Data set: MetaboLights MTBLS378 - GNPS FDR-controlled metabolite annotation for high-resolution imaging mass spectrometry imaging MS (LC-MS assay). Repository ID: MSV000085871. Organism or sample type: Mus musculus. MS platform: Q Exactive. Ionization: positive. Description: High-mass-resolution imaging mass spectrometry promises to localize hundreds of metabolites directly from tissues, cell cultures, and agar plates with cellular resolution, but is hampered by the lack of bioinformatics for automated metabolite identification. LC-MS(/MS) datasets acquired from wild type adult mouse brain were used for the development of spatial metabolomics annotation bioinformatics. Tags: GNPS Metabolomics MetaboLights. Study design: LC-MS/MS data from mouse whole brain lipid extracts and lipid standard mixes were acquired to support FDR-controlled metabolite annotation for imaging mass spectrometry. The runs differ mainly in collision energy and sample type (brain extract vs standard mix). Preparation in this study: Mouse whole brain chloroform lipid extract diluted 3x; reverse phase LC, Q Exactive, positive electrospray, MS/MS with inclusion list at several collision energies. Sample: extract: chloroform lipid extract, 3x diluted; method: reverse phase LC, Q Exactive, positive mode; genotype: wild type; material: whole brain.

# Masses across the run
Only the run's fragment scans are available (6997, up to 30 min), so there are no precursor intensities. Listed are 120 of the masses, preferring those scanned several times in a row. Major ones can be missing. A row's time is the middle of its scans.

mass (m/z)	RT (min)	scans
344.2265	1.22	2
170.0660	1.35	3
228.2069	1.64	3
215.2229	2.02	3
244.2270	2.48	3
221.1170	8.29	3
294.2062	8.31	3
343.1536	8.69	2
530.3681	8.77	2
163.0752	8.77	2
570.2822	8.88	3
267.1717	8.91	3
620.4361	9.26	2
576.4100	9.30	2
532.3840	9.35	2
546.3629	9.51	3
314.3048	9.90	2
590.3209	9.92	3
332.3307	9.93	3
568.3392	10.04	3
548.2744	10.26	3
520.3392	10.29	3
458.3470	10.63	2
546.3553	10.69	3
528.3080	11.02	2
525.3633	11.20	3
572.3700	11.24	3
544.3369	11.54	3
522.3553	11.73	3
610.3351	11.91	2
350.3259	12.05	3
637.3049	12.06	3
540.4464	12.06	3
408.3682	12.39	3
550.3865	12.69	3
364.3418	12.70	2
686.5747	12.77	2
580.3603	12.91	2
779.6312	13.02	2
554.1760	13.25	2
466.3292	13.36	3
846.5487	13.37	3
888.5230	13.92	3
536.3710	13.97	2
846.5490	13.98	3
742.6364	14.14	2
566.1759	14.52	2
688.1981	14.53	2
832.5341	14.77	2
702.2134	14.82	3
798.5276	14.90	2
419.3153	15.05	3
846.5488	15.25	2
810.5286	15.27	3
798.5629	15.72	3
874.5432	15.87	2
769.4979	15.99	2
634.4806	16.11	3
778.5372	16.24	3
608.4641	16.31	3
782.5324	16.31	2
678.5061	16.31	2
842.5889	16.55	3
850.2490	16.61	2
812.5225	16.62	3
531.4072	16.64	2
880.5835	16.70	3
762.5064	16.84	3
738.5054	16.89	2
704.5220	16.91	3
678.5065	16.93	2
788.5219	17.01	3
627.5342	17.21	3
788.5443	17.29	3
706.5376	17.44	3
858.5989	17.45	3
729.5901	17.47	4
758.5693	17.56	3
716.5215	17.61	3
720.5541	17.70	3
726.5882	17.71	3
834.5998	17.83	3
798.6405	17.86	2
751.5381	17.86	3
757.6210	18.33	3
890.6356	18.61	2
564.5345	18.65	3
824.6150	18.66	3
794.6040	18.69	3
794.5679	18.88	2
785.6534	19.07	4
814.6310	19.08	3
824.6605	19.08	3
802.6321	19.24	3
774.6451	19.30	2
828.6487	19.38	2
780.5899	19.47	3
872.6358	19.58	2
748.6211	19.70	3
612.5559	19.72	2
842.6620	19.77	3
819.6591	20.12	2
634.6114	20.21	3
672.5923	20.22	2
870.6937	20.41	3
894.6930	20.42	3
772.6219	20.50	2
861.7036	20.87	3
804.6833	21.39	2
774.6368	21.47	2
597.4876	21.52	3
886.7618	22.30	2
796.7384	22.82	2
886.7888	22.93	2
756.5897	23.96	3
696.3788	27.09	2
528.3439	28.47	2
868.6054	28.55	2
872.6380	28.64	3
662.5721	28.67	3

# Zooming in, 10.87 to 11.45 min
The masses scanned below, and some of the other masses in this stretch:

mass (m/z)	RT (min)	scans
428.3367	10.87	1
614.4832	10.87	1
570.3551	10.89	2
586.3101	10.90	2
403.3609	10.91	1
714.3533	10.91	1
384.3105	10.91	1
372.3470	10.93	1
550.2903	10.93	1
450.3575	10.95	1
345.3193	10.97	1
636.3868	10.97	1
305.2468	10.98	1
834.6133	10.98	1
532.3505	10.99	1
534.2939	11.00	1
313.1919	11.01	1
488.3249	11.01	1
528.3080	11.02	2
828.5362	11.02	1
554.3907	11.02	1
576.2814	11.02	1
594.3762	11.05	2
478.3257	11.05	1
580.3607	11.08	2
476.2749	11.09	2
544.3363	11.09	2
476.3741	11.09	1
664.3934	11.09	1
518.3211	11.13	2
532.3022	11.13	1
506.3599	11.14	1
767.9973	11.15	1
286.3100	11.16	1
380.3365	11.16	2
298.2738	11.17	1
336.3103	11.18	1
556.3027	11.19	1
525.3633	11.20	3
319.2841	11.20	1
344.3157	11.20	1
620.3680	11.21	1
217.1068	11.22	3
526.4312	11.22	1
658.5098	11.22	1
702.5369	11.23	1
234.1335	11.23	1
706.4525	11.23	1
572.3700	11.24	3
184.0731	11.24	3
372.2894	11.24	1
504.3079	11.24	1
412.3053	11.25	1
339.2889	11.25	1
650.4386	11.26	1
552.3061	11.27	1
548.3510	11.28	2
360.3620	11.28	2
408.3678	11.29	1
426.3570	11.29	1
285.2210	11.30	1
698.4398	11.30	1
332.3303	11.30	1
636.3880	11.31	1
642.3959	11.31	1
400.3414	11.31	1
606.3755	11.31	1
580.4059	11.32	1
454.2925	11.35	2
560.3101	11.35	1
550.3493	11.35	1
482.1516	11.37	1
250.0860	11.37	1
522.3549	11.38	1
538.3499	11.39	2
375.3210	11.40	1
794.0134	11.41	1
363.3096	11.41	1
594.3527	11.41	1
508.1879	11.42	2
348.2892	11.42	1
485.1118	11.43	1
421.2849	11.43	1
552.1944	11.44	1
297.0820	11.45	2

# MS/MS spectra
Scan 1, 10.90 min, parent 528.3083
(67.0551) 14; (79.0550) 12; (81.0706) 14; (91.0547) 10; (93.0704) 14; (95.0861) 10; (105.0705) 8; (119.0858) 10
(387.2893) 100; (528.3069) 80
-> Lipid: LPE 22:5 (C27H46NO7P, [M+H]+). The chain is known only by its carbons and double bonds.
Fragment ions: m/z 67.0551 C5H7+; m/z 79.0550 C6H7+; m/z 81.0706 C6H9+; m/z 91.0547 C7H7+; m/z 93.0704 C7H9+; m/z 95.0861 C7H11+; m/z 105.0705 C8H9+; m/z 119.0858 C9H11+; m/z 387.2893 C25H39O3+; m/z 528.3069 C27H47NO7P+ (precursor)

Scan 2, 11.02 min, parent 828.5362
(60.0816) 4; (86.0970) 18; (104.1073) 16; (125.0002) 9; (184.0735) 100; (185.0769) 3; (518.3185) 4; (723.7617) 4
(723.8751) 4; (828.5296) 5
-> Probably PC 36:5;O3, C44H78NO11P, as [M+H]+.
Fragment ions: m/z 86.0970 C5H12N+; m/z 104.1073 C5H14NO+; m/z 125.0002 C2H6O4P+

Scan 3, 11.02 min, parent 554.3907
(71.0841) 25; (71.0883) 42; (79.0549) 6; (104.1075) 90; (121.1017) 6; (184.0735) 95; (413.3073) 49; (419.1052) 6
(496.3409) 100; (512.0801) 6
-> Small ions: 121.1017 C9H13+, 104.1075 C5H14NO+, 79.0549 C6H7+. No confident formula. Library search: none.

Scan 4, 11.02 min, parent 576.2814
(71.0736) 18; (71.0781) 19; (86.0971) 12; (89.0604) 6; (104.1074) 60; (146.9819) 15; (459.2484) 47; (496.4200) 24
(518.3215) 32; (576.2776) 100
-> Small ions: 104.1074 C5H14NO+, 89.0604 C4H9O2+, 86.0971 C5H12N+. No confident formula. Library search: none.

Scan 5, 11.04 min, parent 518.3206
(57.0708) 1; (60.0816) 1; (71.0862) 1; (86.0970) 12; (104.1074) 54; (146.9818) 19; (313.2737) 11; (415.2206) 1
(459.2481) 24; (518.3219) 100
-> [M+Na]+ of LPC 16:0, C24H50NO7P; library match, given at the level the spectrum supports. Class: lysophosphatidylcholine.
Fragment ions: m/z 86.0970 C5H12N+; m/z 104.1074 C5H14NO+; m/z 146.9818 C2H5NaO4P+; m/z 313.2737 C19H37O3+; m/z 518.3219 C24H50NNaO7P+ (precursor)

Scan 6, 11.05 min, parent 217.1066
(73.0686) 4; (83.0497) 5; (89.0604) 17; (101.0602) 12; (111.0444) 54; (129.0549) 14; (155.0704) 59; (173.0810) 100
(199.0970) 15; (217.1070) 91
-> Composition C10H17O5+; not identified further. This scan alone may not settle the call.
Fragment ions: m/z 83.0497 C5H7O+; m/z 89.0604 C4H9O2+; m/z 101.0602 C5H9O2+; m/z 111.0444 C6H7O2+; m/z 129.0549 C6H9O3+ loss of C4H8O2; m/z 155.0704 C8H11O3+ loss of C2H6O2; m/z 173.0810 C8H13O4+ loss of C2H4O; m/z 199.0970 C10H15O4+ loss of H2O; m/z 217.1070 C10H17O5+ (precursor)

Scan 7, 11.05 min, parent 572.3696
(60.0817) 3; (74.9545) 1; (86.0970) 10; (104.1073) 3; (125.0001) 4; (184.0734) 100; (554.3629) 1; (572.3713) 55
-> LPC 22:4, C30H54NO7P, [M+H]+; lysophosphatidylcholine by its class-specific fragments.
Fragment ions: m/z 86.0970 C5H12N+; m/z 125.0001 C2H6O4P+; m/z 572.3713 C30H55NO7P+ (precursor)

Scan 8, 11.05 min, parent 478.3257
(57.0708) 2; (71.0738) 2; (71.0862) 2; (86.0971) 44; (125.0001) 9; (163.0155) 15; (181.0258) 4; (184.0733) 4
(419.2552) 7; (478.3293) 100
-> Losses from the precursor: C3H9N to 419.2552. Small ions: 86.0971 C5H12N+, 71.0862 C5H11+. No confident formula. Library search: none.

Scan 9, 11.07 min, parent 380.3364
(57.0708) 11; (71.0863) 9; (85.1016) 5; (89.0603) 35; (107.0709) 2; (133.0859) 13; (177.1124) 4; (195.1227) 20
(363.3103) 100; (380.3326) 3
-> Composition C20H46NO5+; not identified further.

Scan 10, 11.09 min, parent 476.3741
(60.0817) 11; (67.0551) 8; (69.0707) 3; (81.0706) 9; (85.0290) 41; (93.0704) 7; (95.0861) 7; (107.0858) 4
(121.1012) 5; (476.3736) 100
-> Composition C29H50NO4+; not identified further. Class: Fatty Acyls.
Fragment ions: m/z 60.0817 C3H10N+; m/z 67.0551 C5H7+; m/z 69.0707 C5H9+; m/z 81.0706 C6H9+; m/z 85.0290 C4H5O2+; m/z 93.0704 C7H9+; m/z 95.0861 C7H11+; m/z 107.0858 C8H11+; m/z 121.1012 C9H13+; m/z 476.3736 C29H50NO4+ (precursor)

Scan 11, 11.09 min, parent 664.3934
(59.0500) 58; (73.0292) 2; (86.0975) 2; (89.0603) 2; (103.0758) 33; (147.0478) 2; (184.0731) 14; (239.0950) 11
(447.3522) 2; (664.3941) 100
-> Small ions: 103.0758 C5H11O2+, 59.0500 C3H7O+. No confident formula. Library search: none.

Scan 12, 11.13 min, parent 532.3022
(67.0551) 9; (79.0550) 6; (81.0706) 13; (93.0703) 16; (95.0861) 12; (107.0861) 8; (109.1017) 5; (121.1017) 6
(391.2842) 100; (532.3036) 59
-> Composition C26H47NO8P+; not identified further. Class: Glycerophospholipids.
Fragment ions: m/z 67.0551 C5H7+; m/z 79.0550 C6H7+; m/z 81.0706 C6H9+; m/z 93.0703 C7H9+; m/z 95.0861 C7H11+; m/z 107.0861 C8H11+; m/z 109.1017 C8H13+; m/z 121.1017 C9H13+; m/z 391.2842 C24H39O4+; m/z 532.3036 C26H47NO8P+ (precursor)

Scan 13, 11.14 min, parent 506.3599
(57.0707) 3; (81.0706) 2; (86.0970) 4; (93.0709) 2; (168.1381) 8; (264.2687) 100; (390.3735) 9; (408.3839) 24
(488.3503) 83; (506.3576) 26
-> Probably CerP 26:1;O2, C26H52NO6P, as [M+H]+.
Fragment ions: m/z 86.0970 C5H12N+; m/z 168.1381 C10H18NO+; m/z 264.2687 C18H34N+; m/z 408.3839 C26H50NO2+ loss of H3PO4; m/z 488.3503 C26H51NO5P+ loss of H2O; m/z 506.3576 C26H53NO6P+ (precursor)

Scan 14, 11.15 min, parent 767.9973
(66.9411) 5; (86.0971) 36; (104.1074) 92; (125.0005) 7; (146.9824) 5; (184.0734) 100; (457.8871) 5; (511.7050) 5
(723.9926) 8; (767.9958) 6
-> Small ions: 104.1074 C5H14NO+, 86.0971 C5H12N+. No confident formula. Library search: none.

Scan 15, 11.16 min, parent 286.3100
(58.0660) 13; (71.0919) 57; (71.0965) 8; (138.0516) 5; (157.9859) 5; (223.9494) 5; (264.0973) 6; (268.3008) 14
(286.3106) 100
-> Tentative composition C18H40NO+.

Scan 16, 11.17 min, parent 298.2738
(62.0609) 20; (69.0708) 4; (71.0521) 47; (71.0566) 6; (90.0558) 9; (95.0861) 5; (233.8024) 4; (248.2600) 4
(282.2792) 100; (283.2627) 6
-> Composition C18H36NO2+; not identified further.

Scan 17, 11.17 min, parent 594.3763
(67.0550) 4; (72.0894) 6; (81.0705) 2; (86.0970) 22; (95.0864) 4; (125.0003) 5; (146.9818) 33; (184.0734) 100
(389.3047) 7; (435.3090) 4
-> Tentatively the lipid PC 21:1;O (C29H56NO9P, [M+H]+).
Fragment ions: m/z 67.0550 C5H7+; m/z 86.0970 C5H12N+; m/z 125.0003 C2H6O4P+

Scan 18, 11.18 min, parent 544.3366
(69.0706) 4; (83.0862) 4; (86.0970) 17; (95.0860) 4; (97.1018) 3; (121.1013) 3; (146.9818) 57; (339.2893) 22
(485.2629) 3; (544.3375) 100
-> Lipid LPC 18:1 (C26H52NO7P, [M+Na]+); chains and positions are not fixed.
Fragment ions: m/z 69.0706 C5H9+; m/z 83.0862 C6H11+; m/z 86.0970 C5H12N+; m/z 95.0860 C7H11+; m/z 97.1018 C7H13+; m/z 121.1013 C9H13+; m/z 146.9818 C2H5NaO4P+; m/z 339.2893 C19H40NaO3+; m/z 544.3375 C26H52NNaO7P+ (precursor)

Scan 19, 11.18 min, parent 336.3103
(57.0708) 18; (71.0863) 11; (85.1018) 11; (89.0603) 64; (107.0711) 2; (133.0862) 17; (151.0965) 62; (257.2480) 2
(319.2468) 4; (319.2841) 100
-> Composition C18H42NO4+; not identified further. Class: Organooxygen compounds.
Fragment ions: m/z 57.0708 C4H9+; m/z 71.0863 C5H11+; m/z 85.1018 C6H13+; m/z 151.0965 C6H15O4+

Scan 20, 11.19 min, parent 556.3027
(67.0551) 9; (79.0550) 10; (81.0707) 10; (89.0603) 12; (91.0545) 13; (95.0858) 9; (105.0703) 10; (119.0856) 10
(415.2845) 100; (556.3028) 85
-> Composition C28H47NO8P+; not identified further.

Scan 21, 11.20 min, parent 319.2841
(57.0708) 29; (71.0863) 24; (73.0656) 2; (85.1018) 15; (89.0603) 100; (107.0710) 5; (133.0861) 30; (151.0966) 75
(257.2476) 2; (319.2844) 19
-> Level 2: Triethylene Glycol Monododecyl Ether | C18H38O4 | [M+H]+ | CCCCCCCCCCCCOCCOCCOCCO Chain, branch and double-bond positions are not determined.
Fragment ions: m/z 57.0708 C4H9+; m/z 71.0863 C5H11+; m/z 73.0656 C4H9O+; m/z 85.1018 C6H13+; m/z 107.0710 C4H11O3+; m/z 151.0966 C6H15O4+; m/z 319.2844 C18H39O4+ (precursor)

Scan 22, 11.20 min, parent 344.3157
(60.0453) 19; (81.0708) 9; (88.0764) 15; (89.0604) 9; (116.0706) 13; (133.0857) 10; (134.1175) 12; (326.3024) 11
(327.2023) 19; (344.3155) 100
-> Probably Cer 20:0;O2, C20H41NO3, as [M+H]+.
Fragment ions: m/z 60.0453 C2H6NO+; m/z 81.0708 C6H9+; m/z 88.0764 C4H10NO+; m/z 116.0706 C5H10NO2+; m/z 134.1175 C6H16NO2+; m/z 344.3155 C20H42NO3+ (precursor)

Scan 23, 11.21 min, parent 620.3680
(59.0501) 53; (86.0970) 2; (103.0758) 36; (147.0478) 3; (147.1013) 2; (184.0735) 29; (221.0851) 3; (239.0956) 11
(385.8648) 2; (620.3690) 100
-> Small ions: 103.0758 C5H11O2+, 59.0501 C3H7O+. No confident formula. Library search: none.

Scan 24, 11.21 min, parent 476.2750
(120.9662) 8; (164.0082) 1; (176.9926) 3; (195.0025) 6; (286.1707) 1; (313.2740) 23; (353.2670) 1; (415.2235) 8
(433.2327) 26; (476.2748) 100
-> [M+Na]+ of LPE 16:0, C21H44NO7P; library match, given at the level the spectrum supports. Branching and the place of the chain on the backbone are not determined.
Fragment ions: m/z 164.0082 C2H8NNaO4P+; m/z 176.9926 C3H7NaO5P+; m/z 313.2740 C19H37O3+; m/z 353.2670 C19H38NaO4+; m/z 415.2235 C19H37NaO6P+ loss of C2H7NO; m/z 433.2327 C19H39NaO7P+ loss of C2H5N; m/z 476.2748 C21H44NNaO7P+ (precursor)

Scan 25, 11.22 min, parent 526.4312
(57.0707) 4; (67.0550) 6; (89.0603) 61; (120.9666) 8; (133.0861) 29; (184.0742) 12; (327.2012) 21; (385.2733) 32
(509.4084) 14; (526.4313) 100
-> Ion C27H60NO8+, likely [M+NH4]+ of C27H56O8; structure open. Class: Organooxygen compounds.
Fragment ions: m/z 57.0707 C4H9+; m/z 67.0550 C5H7+; m/z 509.4084 C27H57O8+ loss of NH3; m/z 526.4313 C27H60NO8+ (precursor)
Ranked candidates for C27H56O8 [M+NH4]+: CCCCCCCCCCCCCOCCOCCOCCOCCOCCOCCOCCO (0.19); CCCCCCCCCCCC(C)OCCOCCOCCOCCOCCOCCOCCO (in silico) (0.10); not listed (0.71)

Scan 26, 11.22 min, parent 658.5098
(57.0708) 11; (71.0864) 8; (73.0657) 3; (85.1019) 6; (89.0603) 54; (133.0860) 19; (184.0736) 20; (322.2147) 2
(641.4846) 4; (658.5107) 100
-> Small ions: 89.0603 C4H9O2+, 85.1019 C6H13+, 71.0864 C5H11+. No confident formula. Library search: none.

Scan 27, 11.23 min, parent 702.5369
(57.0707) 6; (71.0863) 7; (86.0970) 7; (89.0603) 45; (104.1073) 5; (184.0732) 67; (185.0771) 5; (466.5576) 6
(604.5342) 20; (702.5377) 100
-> Small ions: 104.1073 C5H14NO+, 89.0603 C4H9O2+, 86.0970 C5H12N+, 71.0863 C5H11+, 57.0707 C4H9+. No confident formula. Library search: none.

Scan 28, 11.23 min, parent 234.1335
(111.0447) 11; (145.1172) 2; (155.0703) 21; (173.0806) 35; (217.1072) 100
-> [M+NH4]+ of C10H16O5; probably Lactone G (AA-DEG), O=C1CCCCC(=O)OCCOCCO1 or a near isomer.
Fragment ions: m/z 111.0447 C6H7O2+; m/z 155.0703 C8H11O3+; m/z 173.0806 C8H13O4+ loss of C2H7NO; m/z 217.1072 C10H17O5+ loss of NH3
Ranked candidates for C10H16O5 [M+NH4]+: Lactone G (AA-DEG), O=C1CCCCC(=O)OCCOCCO1 (0.42); not listed (0.58)

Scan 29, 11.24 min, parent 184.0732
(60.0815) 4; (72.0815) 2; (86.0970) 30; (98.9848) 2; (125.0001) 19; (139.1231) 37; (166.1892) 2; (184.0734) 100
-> Composition C5H15NO4P+; not identified further. Class: Organonitrogen compounds. May be an in-source fragment.
Fragment ions: m/z 60.0815 C3H10N+; m/z 72.0815 C4H10N+; m/z 86.0970 C5H12N+ loss of H3PO4; m/z 98.9848 H4O4P+ loss of C5H11N; m/z 125.0001 C2H6O4P+ loss of C3H9N

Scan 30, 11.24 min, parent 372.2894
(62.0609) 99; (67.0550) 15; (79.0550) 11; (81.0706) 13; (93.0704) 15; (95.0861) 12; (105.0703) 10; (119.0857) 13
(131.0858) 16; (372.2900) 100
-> N-acylethanolamine; NAE 22:6; C24H37NO2; [M+H]+.
Fragment ions: m/z 62.0609 C2H8NO+; m/z 67.0550 C5H7+; m/z 79.0550 C6H7+; m/z 81.0706 C6H9+; m/z 93.0704 C7H9+; m/z 95.0861 C7H11+; m/z 105.0703 C8H9+; m/z 119.0857 C9H11+; m/z 131.0858 C10H11+; m/z 372.2900 C24H38NO2+ (precursor)

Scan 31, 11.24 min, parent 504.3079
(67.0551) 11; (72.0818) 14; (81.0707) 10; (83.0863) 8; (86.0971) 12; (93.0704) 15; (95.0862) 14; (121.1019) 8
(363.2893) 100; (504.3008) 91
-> lysophosphatidylethanolamine; LPE 20:3; C25H46NO7P; [M+H]+.
Fragment ions: m/z 67.0551 C5H7+; m/z 72.0818 C4H10N+; m/z 81.0707 C6H9+; m/z 83.0863 C6H11+; m/z 93.0704 C7H9+; m/z 95.0862 C7H11+; m/z 121.1019 C9H13+; m/z 363.2893 C23H39O3+

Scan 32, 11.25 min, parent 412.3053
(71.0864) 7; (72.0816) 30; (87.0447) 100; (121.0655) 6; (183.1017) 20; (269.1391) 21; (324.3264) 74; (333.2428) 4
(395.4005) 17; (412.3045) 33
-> Ion C23H42NO5+, likely [M+H]+ of C23H41NO5; structure open.
Fragment ions: m/z 71.0864 C5H11+; m/z 72.0816 C4H10N+; m/z 87.0447 C4H7O2+; m/z 121.0655 C8H9O+; m/z 183.1017 C10H15O3+; m/z 269.1391 C14H21O5+; m/z 324.3264 C21H42NO+ loss of C2O4; m/z 412.3045 C23H42NO5+ (precursor)

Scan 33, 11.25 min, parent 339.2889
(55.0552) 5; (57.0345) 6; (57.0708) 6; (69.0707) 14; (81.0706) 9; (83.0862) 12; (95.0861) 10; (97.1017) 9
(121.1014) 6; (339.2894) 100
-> Composition C21H39O3+; not identified further.
Fragment ions: m/z 55.0552 C4H7+; m/z 57.0345 C3H5O+; m/z 57.0708 C4H9+; m/z 69.0707 C5H9+; m/z 81.0706 C6H9+; m/z 83.0862 C6H11+; m/z 95.0861 C7H11+; m/z 97.1017 C7H13+; m/z 121.1014 C9H13+; m/z 339.2894 C21H39O3+ (precursor)

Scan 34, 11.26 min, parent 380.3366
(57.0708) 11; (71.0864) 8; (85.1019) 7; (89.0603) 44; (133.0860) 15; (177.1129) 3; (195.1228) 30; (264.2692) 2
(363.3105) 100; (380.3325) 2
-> [M+NH4]+ of C20H42O5; probably 3,6,9,12-Tetraoxatetracosan-1-ol, CCCCCCCCCCCCOCCOCCOCCOCCO or a near isomer.
Fragment ions: m/z 57.0708 C4H9+; m/z 71.0864 C5H11+; m/z 85.1019 C6H13+; m/z 195.1228 C8H19O5+; m/z 363.3105 C20H43O5+ loss of NH3

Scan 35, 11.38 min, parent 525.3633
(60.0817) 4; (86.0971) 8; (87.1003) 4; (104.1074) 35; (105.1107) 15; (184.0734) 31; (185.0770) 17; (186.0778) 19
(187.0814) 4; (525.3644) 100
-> Small ions: 104.1074 C5H14NO+, 86.0971 C5H12N+, 60.0817 C3H10N+. No confident formula. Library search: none.

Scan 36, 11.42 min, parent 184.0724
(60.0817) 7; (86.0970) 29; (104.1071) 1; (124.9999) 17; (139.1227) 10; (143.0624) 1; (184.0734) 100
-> Composition C5H15NO4P+; not identified further. May be an in-source fragment.
Fragment ions: m/z 60.0817 C3H10N+; m/z 86.0970 C5H12N+ loss of H3PO4; m/z 124.9999 C2H6O4P+ loss of C3H9N

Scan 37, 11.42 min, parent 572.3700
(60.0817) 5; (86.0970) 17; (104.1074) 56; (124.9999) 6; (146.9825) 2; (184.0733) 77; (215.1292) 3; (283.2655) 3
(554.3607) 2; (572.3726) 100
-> Lipid LPC 22:4 (C30H54NO7P, [M+H]+); chains and positions are not fixed.
Fragment ions: m/z 60.0817 C3H10N+; m/z 86.0970 C5H12N+; m/z 104.1074 C5H14NO+; m/z 124.9999 C2H6O4P+; m/z 572.3726 C30H55NO7P+ (precursor)

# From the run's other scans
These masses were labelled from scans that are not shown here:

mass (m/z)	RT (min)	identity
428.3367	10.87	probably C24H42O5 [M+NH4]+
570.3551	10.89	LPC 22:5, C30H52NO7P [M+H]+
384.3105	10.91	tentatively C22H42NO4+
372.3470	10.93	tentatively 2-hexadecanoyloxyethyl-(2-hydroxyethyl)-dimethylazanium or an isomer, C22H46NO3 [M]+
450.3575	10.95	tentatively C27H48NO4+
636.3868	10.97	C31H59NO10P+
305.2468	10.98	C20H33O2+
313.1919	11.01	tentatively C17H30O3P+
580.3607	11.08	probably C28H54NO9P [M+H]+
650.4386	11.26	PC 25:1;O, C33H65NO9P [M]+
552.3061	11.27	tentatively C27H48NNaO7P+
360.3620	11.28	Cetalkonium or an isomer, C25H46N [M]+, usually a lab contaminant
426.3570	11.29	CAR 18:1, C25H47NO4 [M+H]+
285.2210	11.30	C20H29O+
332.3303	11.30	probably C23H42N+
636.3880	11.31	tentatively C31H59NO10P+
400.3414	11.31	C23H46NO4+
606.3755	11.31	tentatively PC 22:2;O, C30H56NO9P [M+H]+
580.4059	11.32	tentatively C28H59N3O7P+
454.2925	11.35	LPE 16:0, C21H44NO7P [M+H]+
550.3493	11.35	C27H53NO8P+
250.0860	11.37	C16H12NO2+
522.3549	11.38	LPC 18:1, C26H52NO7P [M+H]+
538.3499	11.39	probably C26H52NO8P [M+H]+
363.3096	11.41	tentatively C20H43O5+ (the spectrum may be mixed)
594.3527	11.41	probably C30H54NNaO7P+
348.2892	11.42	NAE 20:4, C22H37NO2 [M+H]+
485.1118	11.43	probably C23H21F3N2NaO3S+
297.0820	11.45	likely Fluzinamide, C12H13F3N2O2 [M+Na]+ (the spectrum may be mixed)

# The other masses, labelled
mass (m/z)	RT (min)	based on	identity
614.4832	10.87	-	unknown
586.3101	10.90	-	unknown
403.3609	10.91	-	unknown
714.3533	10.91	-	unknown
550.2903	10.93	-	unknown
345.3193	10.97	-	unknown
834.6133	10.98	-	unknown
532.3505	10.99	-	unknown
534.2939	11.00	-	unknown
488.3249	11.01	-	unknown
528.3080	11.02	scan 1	LPE 22:5, C27H46NO7P [M+H]+
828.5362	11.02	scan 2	likely PC 36:5;O3, C44H78NO11P [M+H]+
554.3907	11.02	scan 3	unknown
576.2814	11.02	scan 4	unknown
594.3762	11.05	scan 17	tentatively PC 21:1;O, C29H56NO9P [M+H]+
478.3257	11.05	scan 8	unknown
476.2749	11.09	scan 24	putatively LPE 16:0, C21H44NO7P [M+Na]+
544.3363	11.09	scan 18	LPC 18:1, C26H52NO7P [M+Na]+
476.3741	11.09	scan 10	C29H50NO4+
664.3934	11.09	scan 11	unknown
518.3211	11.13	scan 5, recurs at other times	putatively LPC 16:0, C24H50NO7P [M+Na]+ (perhaps background, or a peak's tail)
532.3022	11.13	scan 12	C26H47NO8P+
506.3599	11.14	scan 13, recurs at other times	likely CerP 26:1;O2, C26H52NO6P [M+H]+, often an added standard (perhaps background, or a peak's tail)
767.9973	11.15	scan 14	unknown
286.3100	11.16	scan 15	tentatively C18H40NO+
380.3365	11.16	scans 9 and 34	likely 3,6,9,12-Tetraoxatetracosan-1-ol or an isomer, C20H42O5 [M+NH4]+, usually a lab contaminant
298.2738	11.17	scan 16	probably C18H36NO2+
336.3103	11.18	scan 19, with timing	probably [M+NH4]+ of the molecule that gives 319.2841 (putatively Triethylene Glycol Monododecyl Ether or an isomer), usually a lab contaminant
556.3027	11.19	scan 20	probably C28H47NO8P+
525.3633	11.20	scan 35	unknown
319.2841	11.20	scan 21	putatively Triethylene Glycol Monododecyl Ether or an isomer, C18H38O4 [M+H]+, usually a lab contaminant
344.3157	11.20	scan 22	likely Cer 20:0;O2, C20H41NO3 [M+H]+
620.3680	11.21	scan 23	unknown
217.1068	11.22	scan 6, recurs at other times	probably C10H17O5+ (perhaps background, or a peak's tail)
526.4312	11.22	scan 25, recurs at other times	probably C27H56O8 [M+NH4]+ (perhaps background, or a peak's tail)
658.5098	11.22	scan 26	unknown
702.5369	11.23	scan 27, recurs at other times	unknown (perhaps background, or a peak's tail)
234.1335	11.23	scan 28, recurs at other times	likely Lactone G (AA-DEG) or an isomer, C10H16O5 [M+NH4]+, usually a lab contaminant (perhaps background, or a peak's tail)
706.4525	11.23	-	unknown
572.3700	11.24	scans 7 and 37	LPC 22:4, C30H54NO7P [M+H]+
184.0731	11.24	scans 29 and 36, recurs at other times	C5H15NO4P+ (perhaps background, or a peak's tail)
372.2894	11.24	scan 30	NAE 22:6, C24H37NO2 [M+H]+
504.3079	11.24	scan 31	LPE 20:3, C25H46NO7P [M+H]+
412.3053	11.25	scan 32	probably C23H41NO5 [M+H]+
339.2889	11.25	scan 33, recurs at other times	C21H39O3+ (perhaps background, or a peak's tail)
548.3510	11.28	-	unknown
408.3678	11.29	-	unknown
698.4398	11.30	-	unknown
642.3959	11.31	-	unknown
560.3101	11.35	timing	probably [M+K]+ of the molecule that gives 522.3549 (LPC 18:1)
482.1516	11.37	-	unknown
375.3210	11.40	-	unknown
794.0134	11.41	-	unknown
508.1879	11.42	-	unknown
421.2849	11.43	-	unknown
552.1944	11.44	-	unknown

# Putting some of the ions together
- At 11.20 min, 2 masses probably come from one molecule, putatively Triethylene Glycol Monododecyl Ether or an isomer (C18H38O4), usually a lab contaminant: 319.2841 [M+H]+ and 336.3103 [M+NH4]+.
- At 11.38 min, 2 masses probably come from one molecule, LPC 18:1 (C26H52NO7P): 522.3549 [M+H]+ and 560.3101 [M+K]+.